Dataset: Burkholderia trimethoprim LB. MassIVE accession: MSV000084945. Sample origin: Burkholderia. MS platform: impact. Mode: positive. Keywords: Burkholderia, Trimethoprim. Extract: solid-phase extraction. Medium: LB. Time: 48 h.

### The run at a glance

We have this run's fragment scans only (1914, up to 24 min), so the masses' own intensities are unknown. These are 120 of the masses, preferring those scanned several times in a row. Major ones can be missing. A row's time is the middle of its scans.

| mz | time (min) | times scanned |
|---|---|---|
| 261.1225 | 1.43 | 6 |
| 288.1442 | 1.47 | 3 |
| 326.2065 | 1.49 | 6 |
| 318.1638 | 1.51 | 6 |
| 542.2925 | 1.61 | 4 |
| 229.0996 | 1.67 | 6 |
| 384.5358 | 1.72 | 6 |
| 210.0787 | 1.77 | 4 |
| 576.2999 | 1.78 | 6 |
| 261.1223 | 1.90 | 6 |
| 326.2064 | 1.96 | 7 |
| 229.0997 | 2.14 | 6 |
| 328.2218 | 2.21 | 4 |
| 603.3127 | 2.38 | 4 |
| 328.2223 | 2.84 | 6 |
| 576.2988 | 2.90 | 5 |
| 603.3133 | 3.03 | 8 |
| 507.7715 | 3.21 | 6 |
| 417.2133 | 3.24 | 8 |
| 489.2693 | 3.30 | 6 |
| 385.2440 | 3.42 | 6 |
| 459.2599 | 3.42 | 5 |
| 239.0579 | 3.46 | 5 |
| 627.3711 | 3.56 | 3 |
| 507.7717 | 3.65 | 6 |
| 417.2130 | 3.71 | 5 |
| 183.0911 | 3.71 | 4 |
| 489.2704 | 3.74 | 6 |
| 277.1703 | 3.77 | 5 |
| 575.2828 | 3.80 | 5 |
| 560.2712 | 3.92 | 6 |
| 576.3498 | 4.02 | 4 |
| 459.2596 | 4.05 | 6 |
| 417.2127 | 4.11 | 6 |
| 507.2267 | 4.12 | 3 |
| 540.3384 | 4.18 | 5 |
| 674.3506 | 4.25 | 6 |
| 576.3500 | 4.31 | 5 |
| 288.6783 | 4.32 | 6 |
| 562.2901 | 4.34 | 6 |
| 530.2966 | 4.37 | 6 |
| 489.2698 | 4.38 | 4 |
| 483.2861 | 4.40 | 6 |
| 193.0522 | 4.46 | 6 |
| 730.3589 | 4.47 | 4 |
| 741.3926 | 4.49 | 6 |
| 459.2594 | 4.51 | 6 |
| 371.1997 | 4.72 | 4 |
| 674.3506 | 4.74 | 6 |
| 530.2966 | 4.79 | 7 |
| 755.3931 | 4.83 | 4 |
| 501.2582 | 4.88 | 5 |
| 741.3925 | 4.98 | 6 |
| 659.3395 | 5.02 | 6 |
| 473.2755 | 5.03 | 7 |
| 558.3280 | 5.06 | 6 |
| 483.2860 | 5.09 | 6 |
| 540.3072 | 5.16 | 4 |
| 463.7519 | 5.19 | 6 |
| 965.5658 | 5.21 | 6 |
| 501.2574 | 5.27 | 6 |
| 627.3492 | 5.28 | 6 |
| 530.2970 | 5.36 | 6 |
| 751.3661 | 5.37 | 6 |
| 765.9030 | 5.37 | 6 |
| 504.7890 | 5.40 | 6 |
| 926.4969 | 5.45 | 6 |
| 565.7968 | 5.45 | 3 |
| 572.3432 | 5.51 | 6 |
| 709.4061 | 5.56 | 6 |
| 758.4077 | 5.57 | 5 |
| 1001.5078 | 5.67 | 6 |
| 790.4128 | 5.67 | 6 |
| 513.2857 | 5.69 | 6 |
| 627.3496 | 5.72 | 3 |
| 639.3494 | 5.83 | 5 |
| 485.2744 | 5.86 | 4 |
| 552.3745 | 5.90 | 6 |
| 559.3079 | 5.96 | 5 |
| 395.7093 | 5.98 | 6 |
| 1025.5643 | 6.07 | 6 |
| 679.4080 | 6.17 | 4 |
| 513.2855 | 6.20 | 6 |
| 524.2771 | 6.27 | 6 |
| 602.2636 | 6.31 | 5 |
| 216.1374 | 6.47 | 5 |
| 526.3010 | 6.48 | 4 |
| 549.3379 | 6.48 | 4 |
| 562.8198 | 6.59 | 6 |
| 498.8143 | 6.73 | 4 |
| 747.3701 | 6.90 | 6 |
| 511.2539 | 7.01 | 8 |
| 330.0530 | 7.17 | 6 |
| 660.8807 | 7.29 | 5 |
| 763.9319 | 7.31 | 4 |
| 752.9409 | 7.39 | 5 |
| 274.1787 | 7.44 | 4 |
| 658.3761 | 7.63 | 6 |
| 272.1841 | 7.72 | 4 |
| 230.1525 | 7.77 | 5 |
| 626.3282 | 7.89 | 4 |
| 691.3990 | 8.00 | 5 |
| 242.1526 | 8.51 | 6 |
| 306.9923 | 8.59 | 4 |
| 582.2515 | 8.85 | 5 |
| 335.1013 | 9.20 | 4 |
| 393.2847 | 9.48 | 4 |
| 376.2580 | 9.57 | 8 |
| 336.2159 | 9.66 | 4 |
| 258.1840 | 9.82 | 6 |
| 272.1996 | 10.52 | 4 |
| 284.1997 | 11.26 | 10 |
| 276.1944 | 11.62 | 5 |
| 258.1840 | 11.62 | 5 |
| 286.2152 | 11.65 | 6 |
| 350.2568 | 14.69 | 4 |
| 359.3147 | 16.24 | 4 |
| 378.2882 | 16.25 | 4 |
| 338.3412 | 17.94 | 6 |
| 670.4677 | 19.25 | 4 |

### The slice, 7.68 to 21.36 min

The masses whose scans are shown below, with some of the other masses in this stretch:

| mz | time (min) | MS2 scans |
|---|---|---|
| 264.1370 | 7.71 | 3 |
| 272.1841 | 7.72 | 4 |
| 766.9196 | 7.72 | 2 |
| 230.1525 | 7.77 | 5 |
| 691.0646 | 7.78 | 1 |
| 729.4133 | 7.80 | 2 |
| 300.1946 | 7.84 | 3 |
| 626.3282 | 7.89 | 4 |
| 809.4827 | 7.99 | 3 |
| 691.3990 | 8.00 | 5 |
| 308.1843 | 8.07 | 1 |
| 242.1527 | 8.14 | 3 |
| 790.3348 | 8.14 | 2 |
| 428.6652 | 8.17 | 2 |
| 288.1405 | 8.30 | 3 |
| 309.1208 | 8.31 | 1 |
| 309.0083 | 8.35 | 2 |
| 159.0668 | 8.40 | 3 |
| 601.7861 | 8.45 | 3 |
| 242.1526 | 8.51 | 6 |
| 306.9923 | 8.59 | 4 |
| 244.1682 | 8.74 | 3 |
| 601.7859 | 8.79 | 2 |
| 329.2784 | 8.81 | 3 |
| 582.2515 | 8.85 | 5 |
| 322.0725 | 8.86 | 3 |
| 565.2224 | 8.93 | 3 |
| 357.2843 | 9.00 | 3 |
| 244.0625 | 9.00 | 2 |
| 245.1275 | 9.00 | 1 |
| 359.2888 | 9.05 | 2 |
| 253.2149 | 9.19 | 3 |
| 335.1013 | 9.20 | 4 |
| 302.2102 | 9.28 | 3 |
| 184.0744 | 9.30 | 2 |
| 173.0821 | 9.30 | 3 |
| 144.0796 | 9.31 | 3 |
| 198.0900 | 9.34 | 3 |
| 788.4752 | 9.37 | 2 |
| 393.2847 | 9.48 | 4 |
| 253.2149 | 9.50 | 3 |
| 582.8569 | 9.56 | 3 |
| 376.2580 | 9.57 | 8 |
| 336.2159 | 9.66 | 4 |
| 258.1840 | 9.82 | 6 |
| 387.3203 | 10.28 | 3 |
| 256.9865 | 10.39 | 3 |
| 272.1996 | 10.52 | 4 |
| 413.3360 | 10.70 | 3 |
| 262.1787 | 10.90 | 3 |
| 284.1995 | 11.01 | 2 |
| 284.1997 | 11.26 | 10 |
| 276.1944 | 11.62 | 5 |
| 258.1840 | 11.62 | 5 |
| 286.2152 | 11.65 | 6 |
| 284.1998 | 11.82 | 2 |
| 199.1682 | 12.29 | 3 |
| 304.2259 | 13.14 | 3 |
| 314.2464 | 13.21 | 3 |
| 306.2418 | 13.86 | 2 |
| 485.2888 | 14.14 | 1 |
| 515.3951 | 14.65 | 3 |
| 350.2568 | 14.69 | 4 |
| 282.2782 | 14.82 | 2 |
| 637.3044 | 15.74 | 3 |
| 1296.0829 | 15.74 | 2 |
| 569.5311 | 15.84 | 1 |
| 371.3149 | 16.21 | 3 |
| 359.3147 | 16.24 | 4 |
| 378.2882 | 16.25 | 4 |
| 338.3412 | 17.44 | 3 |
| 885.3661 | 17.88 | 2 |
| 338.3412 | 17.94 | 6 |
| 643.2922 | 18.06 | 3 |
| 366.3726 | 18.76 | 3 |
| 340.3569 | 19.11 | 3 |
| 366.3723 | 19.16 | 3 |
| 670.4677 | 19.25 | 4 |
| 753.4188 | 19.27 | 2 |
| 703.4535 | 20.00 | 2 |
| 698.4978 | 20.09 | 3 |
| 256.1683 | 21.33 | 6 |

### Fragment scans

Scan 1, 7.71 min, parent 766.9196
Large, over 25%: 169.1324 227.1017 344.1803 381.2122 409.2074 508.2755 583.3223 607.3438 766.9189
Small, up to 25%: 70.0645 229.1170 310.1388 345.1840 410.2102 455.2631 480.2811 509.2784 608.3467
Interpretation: By mass alone: 70.0645 C4H8N+. Often a marker: 70.0645 (proline immonium); isomers are possible. No confident formula. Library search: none.

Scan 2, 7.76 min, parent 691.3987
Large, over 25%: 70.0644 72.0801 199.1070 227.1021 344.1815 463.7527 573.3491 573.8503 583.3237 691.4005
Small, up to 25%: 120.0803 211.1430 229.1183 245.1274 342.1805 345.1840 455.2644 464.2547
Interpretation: By mass alone: 120.0803 C8H10N+, 72.0801 C4H10N+, 70.0644 C4H8N+. Often a marker: 70.0644 (proline immonium); isomers are possible. No confident formula. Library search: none.

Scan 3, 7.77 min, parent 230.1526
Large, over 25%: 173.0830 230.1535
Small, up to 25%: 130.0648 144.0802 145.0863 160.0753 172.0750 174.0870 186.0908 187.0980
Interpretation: [M+H]+ of C15H19NO; best candidate, uncertain: 3-Methyl-2-pentyl-1H-quinolin-4-one, CCCCCc1[nH]c2ccccc2c(=O)c1C. Confidence 0.62. Likely class: Quinolines and derivatives.
Candidates for C15H19NO [M+H]+, with the chance of each:
62% 3-Methyl-2-pentyl-1H-quinolin-4-one, CCCCCc1[nH]c2ccccc2c(=O)c1C
4% 1-Methyl-2-pentyl-4(1H)-quinolinone, CCCCCc1cc(=O)c2ccccc2n1C
4% 2-methyl-3-pentyl-1H-quinolin-4-one, CCCCCc1c(C)[nH]c2ccccc2c1=O
30% none of these
Peak assignments:
130.0648 = C9H8N+
144.0802 = C10H10N+ loss of C5H10O
173.0830 = C11H11NO+•
186.0908 = C12H12NO+ loss of C3H8
230.1535 = C15H20NO+ precursor

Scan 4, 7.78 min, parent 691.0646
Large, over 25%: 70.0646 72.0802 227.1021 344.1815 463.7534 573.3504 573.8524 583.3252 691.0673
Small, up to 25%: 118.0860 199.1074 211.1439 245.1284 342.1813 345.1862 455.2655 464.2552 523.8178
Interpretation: By mass alone: 118.0860 C5H12NO2+, 72.0802 C4H10N+, 70.0646 C4H8N+. Often a marker: 70.0646 (proline immonium); isomers are possible. No confident formula. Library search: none.

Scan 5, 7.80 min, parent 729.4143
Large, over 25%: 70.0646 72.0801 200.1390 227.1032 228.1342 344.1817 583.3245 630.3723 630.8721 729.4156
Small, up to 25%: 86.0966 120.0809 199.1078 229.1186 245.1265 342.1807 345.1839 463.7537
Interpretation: By mass alone: 120.0809 C8H10N+, 86.0966 C5H12N+, 72.0801 C4H10N+, 70.0646 C4H8N+. Often a marker: 86.0966 (leucine or isoleucine immonium), 70.0646 (proline immonium); isomers are possible. No confident formula. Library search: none.

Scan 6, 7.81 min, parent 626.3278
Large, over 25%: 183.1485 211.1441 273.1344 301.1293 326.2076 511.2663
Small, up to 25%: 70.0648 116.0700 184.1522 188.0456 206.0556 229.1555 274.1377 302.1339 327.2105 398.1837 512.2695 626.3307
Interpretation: Likely formula C31H43N7O7 ([M+H]+, ion C31H44N7O7+). Confidence 0.75.
Peak assignments:
70.0648 = C4H8N+
116.0700 = C5H10NO2+
183.1485 = C10H19N2O+
188.0456 = C9H6N3O2+
206.0556 = C9H8N3O3+
211.1441 = C11H19N2O2+
229.1555 = C14H19N3+•
273.1344 = C14H17N4O2+
301.1293 = C15H17N4O3+
626.3307 = C31H44N7O7+ precursor

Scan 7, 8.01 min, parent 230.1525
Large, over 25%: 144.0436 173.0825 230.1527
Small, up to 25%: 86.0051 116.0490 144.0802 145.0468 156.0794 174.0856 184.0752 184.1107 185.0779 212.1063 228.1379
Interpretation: Losses from the precursor: C2H6O to 184.1107. By mass alone: 156.0794 C11H10N+, 144.0802 C10H10N+, 116.0490 C8H6N+. No confident formula. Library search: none.

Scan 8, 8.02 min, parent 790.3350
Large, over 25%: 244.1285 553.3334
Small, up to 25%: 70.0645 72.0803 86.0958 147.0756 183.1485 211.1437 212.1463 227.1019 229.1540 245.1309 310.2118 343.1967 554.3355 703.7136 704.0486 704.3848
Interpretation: By mass alone: 147.0756 C5H11N2O3+, 70.0645 C4H8N+. No confident formula. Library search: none.

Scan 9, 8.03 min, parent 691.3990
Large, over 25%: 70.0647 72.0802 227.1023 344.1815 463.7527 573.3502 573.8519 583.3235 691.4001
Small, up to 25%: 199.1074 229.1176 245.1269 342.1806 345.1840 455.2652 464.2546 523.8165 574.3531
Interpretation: By mass alone: 72.0802 C4H10N+, 70.0647 C4H8N+. Often a marker: 70.0647 (proline immonium); isomers are possible. No confident formula. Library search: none.

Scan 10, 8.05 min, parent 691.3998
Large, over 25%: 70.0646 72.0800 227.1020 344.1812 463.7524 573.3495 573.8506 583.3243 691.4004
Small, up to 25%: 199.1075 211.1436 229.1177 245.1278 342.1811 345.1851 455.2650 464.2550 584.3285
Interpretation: By mass alone: 72.0800 C4H10N+, 70.0646 C4H8N+. Often a marker: 70.0646 (proline immonium); isomers are possible. No confident formula. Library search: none.

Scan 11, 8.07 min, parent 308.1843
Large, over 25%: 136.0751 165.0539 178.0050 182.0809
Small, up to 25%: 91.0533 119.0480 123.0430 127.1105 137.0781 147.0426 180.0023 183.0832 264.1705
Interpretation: [M+H]+ of C17H25NO4; best candidate, uncertain: Tyr-C8:0, CCCCCCCC(=O)NC(Cc1ccc(O)cc1)C(=O)O. Confidence 0.69. Likely class: Carboxylic acids and derivatives.
Candidates for C17H25NO4 [M+H]+, with the chance of each:
69% Tyr-C8:0, CCCCCCCC(=O)NC(Cc1ccc(O)cc1)C(=O)O
31% none of these
Peak assignments:
91.0533 = C7H7+
119.0480 = C8H7O+
123.0430 = C7H7O2+
127.1105 = C8H15O+
136.0751 = C8H10NO+
147.0426 = C9H7O2+
165.0539 = C9H9O3+
182.0809 = C9H12NO3+

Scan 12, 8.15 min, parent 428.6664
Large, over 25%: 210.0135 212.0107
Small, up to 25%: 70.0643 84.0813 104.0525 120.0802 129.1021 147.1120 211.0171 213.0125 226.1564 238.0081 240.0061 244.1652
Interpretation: By mass alone: 120.0802 C8H10N+, 70.0643 C4H8N+. No confident formula. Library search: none.

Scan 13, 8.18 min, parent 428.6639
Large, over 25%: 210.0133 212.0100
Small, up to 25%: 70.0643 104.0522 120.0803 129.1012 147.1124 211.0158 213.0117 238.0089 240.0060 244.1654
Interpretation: By mass alone: 120.0803 C8H10N+, 70.0643 C4H8N+. No confident formula. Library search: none.

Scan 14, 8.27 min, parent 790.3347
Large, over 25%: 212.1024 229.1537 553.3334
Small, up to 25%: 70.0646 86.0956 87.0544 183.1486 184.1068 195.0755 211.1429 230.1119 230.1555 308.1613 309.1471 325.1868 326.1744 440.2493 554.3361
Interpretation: By mass alone: 87.0544 C3H7N2O+, 86.0956 C5H12N+, 70.0646 C4H8N+. No confident formula. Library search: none.

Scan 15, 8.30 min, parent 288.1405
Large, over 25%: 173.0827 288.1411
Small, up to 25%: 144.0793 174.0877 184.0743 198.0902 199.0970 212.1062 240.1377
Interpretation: Losses from the precursor: CH4S to 240.1377. Candidate ion formulas, none certain: C17H22NOS+, score 0.77. Top candidate: [M+H]+ of C17H21NOS. Under C17H22NOS+: fragment formulas: 240.1377 C16H18NO+, 212.1062 C14H14NO+, 198.0902 C13H12NO+, 144.0793 C10H10N+. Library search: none.

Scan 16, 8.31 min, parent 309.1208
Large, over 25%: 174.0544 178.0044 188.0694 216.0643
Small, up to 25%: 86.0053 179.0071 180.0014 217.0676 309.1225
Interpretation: Candidate ion formulas, none certain: C18H17N2O3+, score 0.26. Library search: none.

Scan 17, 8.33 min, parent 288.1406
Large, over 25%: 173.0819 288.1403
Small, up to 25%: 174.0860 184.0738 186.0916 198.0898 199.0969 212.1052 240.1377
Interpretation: Losses from the precursor: CH4S to 240.1377. Candidate ion formulas, none certain: C17H22NOS+, score 0.66. Top candidate: [M+H]+ of C17H21NOS. Under C17H22NOS+: fragments: 240.1377 C16H18NO+, 212.1052 C14H14NO+, 198.0898 C13H12NO+, 186.0916 C12H12NO+. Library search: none.

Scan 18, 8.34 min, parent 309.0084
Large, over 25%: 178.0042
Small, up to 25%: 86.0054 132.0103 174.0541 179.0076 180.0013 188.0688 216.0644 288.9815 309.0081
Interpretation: Candidate ion formulas, none certain: C13H10ClN2O3S+, score 0.15. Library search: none.

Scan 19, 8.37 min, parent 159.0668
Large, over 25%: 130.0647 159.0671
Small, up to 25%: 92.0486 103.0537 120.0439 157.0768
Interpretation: By mass alone: 130.0647 C9H8N+, 103.0537 C8H7+, 92.0486 C6H6N+. Often a marker: 130.0647 (indole methylene); isomers are possible. No confident formula. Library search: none.

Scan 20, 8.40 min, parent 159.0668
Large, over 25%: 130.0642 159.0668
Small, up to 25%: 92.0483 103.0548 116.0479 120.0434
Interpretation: By mass alone: 130.0642 C9H8N+, 92.0483 C6H6N+. Often a marker: 130.0642 (indole methylene); isomers are possible. No confident formula. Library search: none.

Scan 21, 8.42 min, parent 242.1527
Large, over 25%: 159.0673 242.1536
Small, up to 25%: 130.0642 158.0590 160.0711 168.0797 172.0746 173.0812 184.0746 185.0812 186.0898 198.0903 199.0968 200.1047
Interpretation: Losses from the precursor: C4H8 to 186.0898. Candidate ion formulas, none certain: C16H20NO+, score 0.92. Top candidate: [M+H]+ of C16H19NO. Under C16H20NO+: assigned product ions: 198.0903 C13H12NO+, 186.0898 C12H12NO+, 172.0746 C11H10NO+, 158.0590 C10H8NO+, 130.0642 C9H8N+. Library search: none.

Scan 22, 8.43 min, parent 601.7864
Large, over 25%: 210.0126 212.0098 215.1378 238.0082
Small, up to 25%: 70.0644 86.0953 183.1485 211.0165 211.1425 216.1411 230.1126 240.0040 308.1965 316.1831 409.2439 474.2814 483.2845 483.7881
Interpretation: By mass alone: 86.0953 C5H12N+, 70.0644 C4H8N+. Often a marker: 70.0644 (proline immonium); isomers are possible. No confident formula. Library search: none.

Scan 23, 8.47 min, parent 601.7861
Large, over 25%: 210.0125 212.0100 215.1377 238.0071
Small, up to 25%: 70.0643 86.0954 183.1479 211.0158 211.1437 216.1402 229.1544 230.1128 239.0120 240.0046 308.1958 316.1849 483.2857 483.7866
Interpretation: By mass alone: 86.0954 C5H12N+, 70.0643 C4H8N+. Often a marker: 70.0643 (proline immonium); isomers are possible. No confident formula. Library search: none.

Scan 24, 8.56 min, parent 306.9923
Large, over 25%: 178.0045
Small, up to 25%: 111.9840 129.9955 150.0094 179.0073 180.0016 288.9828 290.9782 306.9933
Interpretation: Tentatively O=C(O)c1csc(C(=O)c2c[nH]c3ccc(Cl)cc23)n1 or a related isomer (C13H7ClN2O3S, [M+H]+). Confidence 0.50. Likely class: Indoles and derivatives.
Candidates for C13H7ClN2O3S [M+H]+, with the chance of each:
35% O=C(O)c1csc(C(=O)c2c[nH]c3ccc(Cl)cc23)n1
6% O=C(O)c1csc(C(=O)c2c[nH]c3cccc(Cl)c23)n1 (in silico)
4% O=C(O)c1csc(C(=O)c2c[nH]c3c(Cl)cccc23)n1 (in silico)
55% none of these
Peak assignments:
111.9840 = C4H2NOS+
129.9955 = C4H4NO2S+
178.0045 = C9H5ClNO+
288.9828 = C13H6ClN2O2S+ loss of H2O
306.9933 = C13H8ClN2O3S+ precursor

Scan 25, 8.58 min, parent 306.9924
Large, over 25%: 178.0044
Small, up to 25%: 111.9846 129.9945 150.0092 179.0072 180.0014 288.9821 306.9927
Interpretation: Tentatively O=C(O)c1csc(C(=O)c2c[nH]c3ccc(Cl)cc23)n1 or a related isomer (C13H7ClN2O3S, [M+H]+). Confidence 0.50. Likely class: Indoles and derivatives.
Candidates for C13H7ClN2O3S [M+H]+, with the chance of each:
35% O=C(O)c1csc(C(=O)c2c[nH]c3ccc(Cl)cc23)n1
6% O=C(O)c1csc(C(=O)c2c[nH]c3cccc(Cl)c23)n1 (in silico)
4% O=C(O)c1csc(C(=O)c2c[nH]c3c(Cl)cccc23)n1 (in silico)
55% none of these
Peak assignments:
111.9846 = C4H2NOS+
178.0044 = C9H5ClNO+
288.9821 = C13H6ClN2O2S+ loss of H2O
306.9927 = C13H8ClN2O3S+ precursor

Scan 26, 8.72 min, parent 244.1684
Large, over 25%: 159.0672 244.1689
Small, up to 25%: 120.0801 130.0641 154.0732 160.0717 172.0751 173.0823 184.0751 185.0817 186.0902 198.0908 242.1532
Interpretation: Likely HHQ, CCCCCCCc1cc(=O)c2ccccc2[nH]1 (C16H21NO, [M+H]+). Confidence 0.86. Likely class: Quinolines and derivatives.
Candidates for C16H21NO [M+H]+, with the chance of each:
86% HHQ, CCCCCCCc1cc(=O)c2ccccc2[nH]1
14% none of these
Peak assignments:
159.0672 = C10H9NO+•
172.0751 = C11H10NO+ from *CCc1cc(=O)c2ccccc2[nH]1
244.1689 = C16H22NO+ precursor

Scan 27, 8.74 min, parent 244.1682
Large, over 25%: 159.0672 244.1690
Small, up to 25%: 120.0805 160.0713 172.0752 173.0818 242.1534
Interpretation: Likely HHQ, CCCCCCCc1cc(=O)c2ccccc2[nH]1 (C16H21NO, [M+H]+). Confidence 0.88. Likely class: Quinolines and derivatives.
Candidates for C16H21NO [M+H]+, with the chance of each:
88% HHQ, CCCCCCCc1cc(=O)c2ccccc2[nH]1
12% none of these
Peak assignments:
159.0672 = C10H9NO+•
172.0752 = C11H10NO+ from *CCc1cc(=O)c2ccccc2[nH]1
244.1690 = C16H22NO+ precursor

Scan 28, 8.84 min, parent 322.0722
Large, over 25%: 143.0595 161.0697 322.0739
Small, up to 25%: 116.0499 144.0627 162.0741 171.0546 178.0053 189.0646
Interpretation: Likely formula C18H12ClN3O ([M+H]+, ion C18H13ClN3O+). Confidence 0.94.
Peak assignments:
143.0595 = C9H7N2+
161.0697 = C9H9N2O+
171.0546 = C10H7N2O+
178.0053 = C9H5ClNO+
322.0739 = C18H13ClN3O+ precursor

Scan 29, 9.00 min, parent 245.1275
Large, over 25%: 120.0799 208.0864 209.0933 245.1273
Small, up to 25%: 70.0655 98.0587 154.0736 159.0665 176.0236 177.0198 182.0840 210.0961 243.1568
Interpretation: Tentative composition C14H17N2O2+.

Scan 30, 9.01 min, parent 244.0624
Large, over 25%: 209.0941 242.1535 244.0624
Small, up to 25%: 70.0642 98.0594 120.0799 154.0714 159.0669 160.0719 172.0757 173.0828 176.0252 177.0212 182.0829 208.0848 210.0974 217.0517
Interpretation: Losses from the precursor: HCN to 217.0517, HCl to 208.0848. By mass alone: 120.0799 C8H10N+, 70.0642 C4H8N+. Often a marker: 120.0799 (phenylalanine immonium), 70.0642 (proline immonium); isomers are possible. No confident formula. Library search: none.

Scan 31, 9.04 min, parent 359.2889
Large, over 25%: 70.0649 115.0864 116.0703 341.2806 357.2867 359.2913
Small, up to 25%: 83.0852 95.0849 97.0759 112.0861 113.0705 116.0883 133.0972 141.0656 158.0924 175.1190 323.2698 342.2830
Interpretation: Likely 3-hydroxytetradecanoyl ornithine, CCCCCCCCCCCC(O)CC(=O)NC(CCCN)C(=O)O or a close isomer (C19H38N2O4, [M+H]+). Confidence 0.74. Likely class: Carboxylic acids and derivatives.
Peak assignments:
70.0649 = C4H8N+
97.0759 = C5H9N2+
115.0864 = C5H11N2O+
116.0703 = C5H10NO2+
133.0972 = C5H13N2O2+
323.2698 = C19H35N2O2+ loss of 2 H2O
341.2806 = C19H37N2O3+ loss of H2O

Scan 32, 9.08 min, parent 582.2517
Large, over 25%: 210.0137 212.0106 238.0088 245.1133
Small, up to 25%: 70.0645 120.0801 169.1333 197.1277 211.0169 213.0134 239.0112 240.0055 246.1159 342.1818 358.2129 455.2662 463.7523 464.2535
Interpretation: By mass alone: 169.1333 C9H17N2O+, 70.0645 C4H8N+. Often a marker: 70.0645 (proline immonium); isomers are possible. No confident formula. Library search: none.

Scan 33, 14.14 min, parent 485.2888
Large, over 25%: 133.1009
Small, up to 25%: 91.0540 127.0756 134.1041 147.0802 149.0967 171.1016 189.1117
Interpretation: Likely CCCc1ccc(C2OC(C(O)CO)C3OC(c4ccc(CCC)cc4)OC(CCC)C3O2)cc1 (C29H40O6, [M+H]+). Confidence 0.74. Likely class: Benzene and substituted derivatives.
Candidates for C29H40O6 [M+H]+, with the chance of each:
74% CCCc1ccc(C2OC(C(O)CO)C3OC(c4ccc(CCC)cc4)OC(CCC)C3O2)cc1
26% none of these
Peak assignments:
91.0540 = C7H7+ benzyl/tropylium
133.1009 = C10H13+
147.0802 = C10H11O+
171.1016 = C9H15O3+
189.1117 = C9H17O4+

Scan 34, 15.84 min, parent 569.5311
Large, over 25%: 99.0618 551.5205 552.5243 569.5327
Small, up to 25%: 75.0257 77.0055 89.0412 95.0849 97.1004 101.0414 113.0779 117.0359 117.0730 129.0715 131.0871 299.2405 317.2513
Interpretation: Losses from the precursor: H2O to 551.5205. By mass alone: 97.1004 C7H13+, 95.0849 C7H11+. No confident formula. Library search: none.

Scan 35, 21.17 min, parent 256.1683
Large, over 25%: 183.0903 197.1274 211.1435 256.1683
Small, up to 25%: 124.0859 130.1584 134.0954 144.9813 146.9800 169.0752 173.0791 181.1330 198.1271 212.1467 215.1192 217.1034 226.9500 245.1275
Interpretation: The ion is C17H22NO+. A better scan would help confirm this. Much of the strong signal is not assigned to this ion.

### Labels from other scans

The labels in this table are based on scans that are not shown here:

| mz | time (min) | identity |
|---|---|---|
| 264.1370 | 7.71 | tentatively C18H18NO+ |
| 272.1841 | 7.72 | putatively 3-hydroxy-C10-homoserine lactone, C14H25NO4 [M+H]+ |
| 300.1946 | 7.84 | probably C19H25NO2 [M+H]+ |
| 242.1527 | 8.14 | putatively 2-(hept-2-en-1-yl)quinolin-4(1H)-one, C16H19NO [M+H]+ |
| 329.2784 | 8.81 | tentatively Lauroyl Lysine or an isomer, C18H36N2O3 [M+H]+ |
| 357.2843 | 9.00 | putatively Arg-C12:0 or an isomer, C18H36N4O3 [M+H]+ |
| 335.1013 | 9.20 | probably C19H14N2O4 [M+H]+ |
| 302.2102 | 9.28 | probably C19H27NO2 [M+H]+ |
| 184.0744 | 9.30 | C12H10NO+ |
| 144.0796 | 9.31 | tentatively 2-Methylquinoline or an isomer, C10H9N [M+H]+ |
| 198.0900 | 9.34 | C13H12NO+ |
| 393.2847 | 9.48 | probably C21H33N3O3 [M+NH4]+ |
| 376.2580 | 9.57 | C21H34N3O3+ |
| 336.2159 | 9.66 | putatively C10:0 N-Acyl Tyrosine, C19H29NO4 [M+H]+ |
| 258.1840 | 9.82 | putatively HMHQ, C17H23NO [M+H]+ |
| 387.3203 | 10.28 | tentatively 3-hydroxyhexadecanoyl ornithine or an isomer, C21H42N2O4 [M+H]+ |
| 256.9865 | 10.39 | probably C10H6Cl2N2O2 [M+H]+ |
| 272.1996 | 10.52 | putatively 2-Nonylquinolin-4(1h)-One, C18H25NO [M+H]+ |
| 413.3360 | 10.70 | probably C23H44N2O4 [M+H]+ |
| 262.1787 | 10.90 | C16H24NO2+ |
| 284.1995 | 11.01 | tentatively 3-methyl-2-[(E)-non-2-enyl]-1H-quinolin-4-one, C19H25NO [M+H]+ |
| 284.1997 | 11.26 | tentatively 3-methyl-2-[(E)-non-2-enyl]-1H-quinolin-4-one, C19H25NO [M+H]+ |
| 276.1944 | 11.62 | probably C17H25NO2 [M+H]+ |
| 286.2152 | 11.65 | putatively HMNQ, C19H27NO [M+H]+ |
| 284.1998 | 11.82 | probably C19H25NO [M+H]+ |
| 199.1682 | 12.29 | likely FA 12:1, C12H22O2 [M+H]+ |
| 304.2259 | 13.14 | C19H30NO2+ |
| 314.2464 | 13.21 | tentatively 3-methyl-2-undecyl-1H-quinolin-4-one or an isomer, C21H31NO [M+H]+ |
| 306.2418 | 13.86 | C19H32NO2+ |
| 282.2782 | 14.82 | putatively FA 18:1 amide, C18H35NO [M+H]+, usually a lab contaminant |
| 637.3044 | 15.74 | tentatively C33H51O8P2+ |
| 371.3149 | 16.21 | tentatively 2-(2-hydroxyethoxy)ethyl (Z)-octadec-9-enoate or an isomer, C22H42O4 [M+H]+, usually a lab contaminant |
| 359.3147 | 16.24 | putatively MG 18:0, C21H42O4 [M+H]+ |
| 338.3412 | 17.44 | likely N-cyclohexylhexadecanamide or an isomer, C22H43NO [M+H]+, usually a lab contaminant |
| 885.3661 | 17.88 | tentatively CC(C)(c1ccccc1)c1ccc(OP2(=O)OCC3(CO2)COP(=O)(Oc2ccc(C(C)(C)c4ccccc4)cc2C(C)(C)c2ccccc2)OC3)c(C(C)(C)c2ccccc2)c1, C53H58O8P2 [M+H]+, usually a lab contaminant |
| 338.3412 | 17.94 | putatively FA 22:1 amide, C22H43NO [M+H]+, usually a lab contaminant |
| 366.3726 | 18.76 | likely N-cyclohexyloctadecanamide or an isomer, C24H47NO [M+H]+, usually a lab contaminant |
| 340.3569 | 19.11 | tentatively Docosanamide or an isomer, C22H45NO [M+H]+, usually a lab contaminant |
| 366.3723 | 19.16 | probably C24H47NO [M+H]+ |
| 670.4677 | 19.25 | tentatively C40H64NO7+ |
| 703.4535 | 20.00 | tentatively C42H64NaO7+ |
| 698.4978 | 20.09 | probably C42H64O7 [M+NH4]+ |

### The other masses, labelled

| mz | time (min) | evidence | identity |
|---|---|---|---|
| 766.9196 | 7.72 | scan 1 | not assigned |
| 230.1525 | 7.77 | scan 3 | tentatively 3-Methyl-2-pentyl-1H-quinolin-4-one, C15H19NO [M+H]+ |
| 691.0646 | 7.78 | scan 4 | not assigned |
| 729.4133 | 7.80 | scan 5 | not assigned |
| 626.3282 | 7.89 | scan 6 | probably C31H43N7O7 [M+H]+ |
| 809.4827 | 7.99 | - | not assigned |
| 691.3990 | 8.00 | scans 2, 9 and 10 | not assigned |
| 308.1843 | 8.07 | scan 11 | tentatively Tyr-C8:0, C17H25NO4 [M+H]+ |
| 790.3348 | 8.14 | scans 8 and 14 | not assigned |
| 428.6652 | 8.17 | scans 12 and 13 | not assigned |
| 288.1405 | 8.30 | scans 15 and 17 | not assigned |
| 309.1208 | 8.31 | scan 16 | not assigned |
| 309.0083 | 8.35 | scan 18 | not assigned |
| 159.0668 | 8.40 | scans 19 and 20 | not assigned |
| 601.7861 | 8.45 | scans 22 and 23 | not assigned |
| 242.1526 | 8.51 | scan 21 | not assigned |
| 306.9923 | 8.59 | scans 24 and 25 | tentatively O=C(O)c1csc(C(=O)c2c[nH]c3ccc(Cl)cc23)n1 or an isomer, C13H7ClN2O3S [M+H]+ |
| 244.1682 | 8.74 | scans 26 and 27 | likely HHQ, C16H21NO [M+H]+ |
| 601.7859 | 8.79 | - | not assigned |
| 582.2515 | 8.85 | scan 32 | not assigned |
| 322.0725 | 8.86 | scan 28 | probably C18H12ClN3O [M+H]+ |
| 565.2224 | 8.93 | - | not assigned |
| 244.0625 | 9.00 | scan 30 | not assigned |
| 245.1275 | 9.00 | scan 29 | tentatively C14H17N2O2+ |
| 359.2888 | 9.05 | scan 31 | likely 3-hydroxytetradecanoyl ornithine or an isomer, C19H38N2O4 [M+H]+ |
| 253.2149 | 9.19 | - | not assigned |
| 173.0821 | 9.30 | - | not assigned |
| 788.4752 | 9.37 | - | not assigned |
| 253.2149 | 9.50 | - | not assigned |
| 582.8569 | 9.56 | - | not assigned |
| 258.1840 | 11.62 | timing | probably [M+H-H2O]+ of the molecule that gives 276.1944 (C17H25NO2) |
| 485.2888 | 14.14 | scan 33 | likely CCCc1ccc(C2OC(C(O)CO)C3OC(c4ccc(CCC)cc4)OC(CCC)C3O2)cc1, C29H40O6 [M+H]+ |
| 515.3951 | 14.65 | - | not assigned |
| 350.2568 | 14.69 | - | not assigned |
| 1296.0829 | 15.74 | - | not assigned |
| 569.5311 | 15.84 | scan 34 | not assigned |
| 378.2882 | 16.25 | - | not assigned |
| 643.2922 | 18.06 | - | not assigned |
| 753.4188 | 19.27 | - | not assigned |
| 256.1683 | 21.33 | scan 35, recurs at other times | probably C17H22NO+ (the spectrum may be mixed) (perhaps background, or a peak's tail) |

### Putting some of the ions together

- At 11.62 min, 2 masses probably come from one molecule, C17H25NO2: 276.1944 [M+H]+ and 258.1840 [M+H-H2O]+.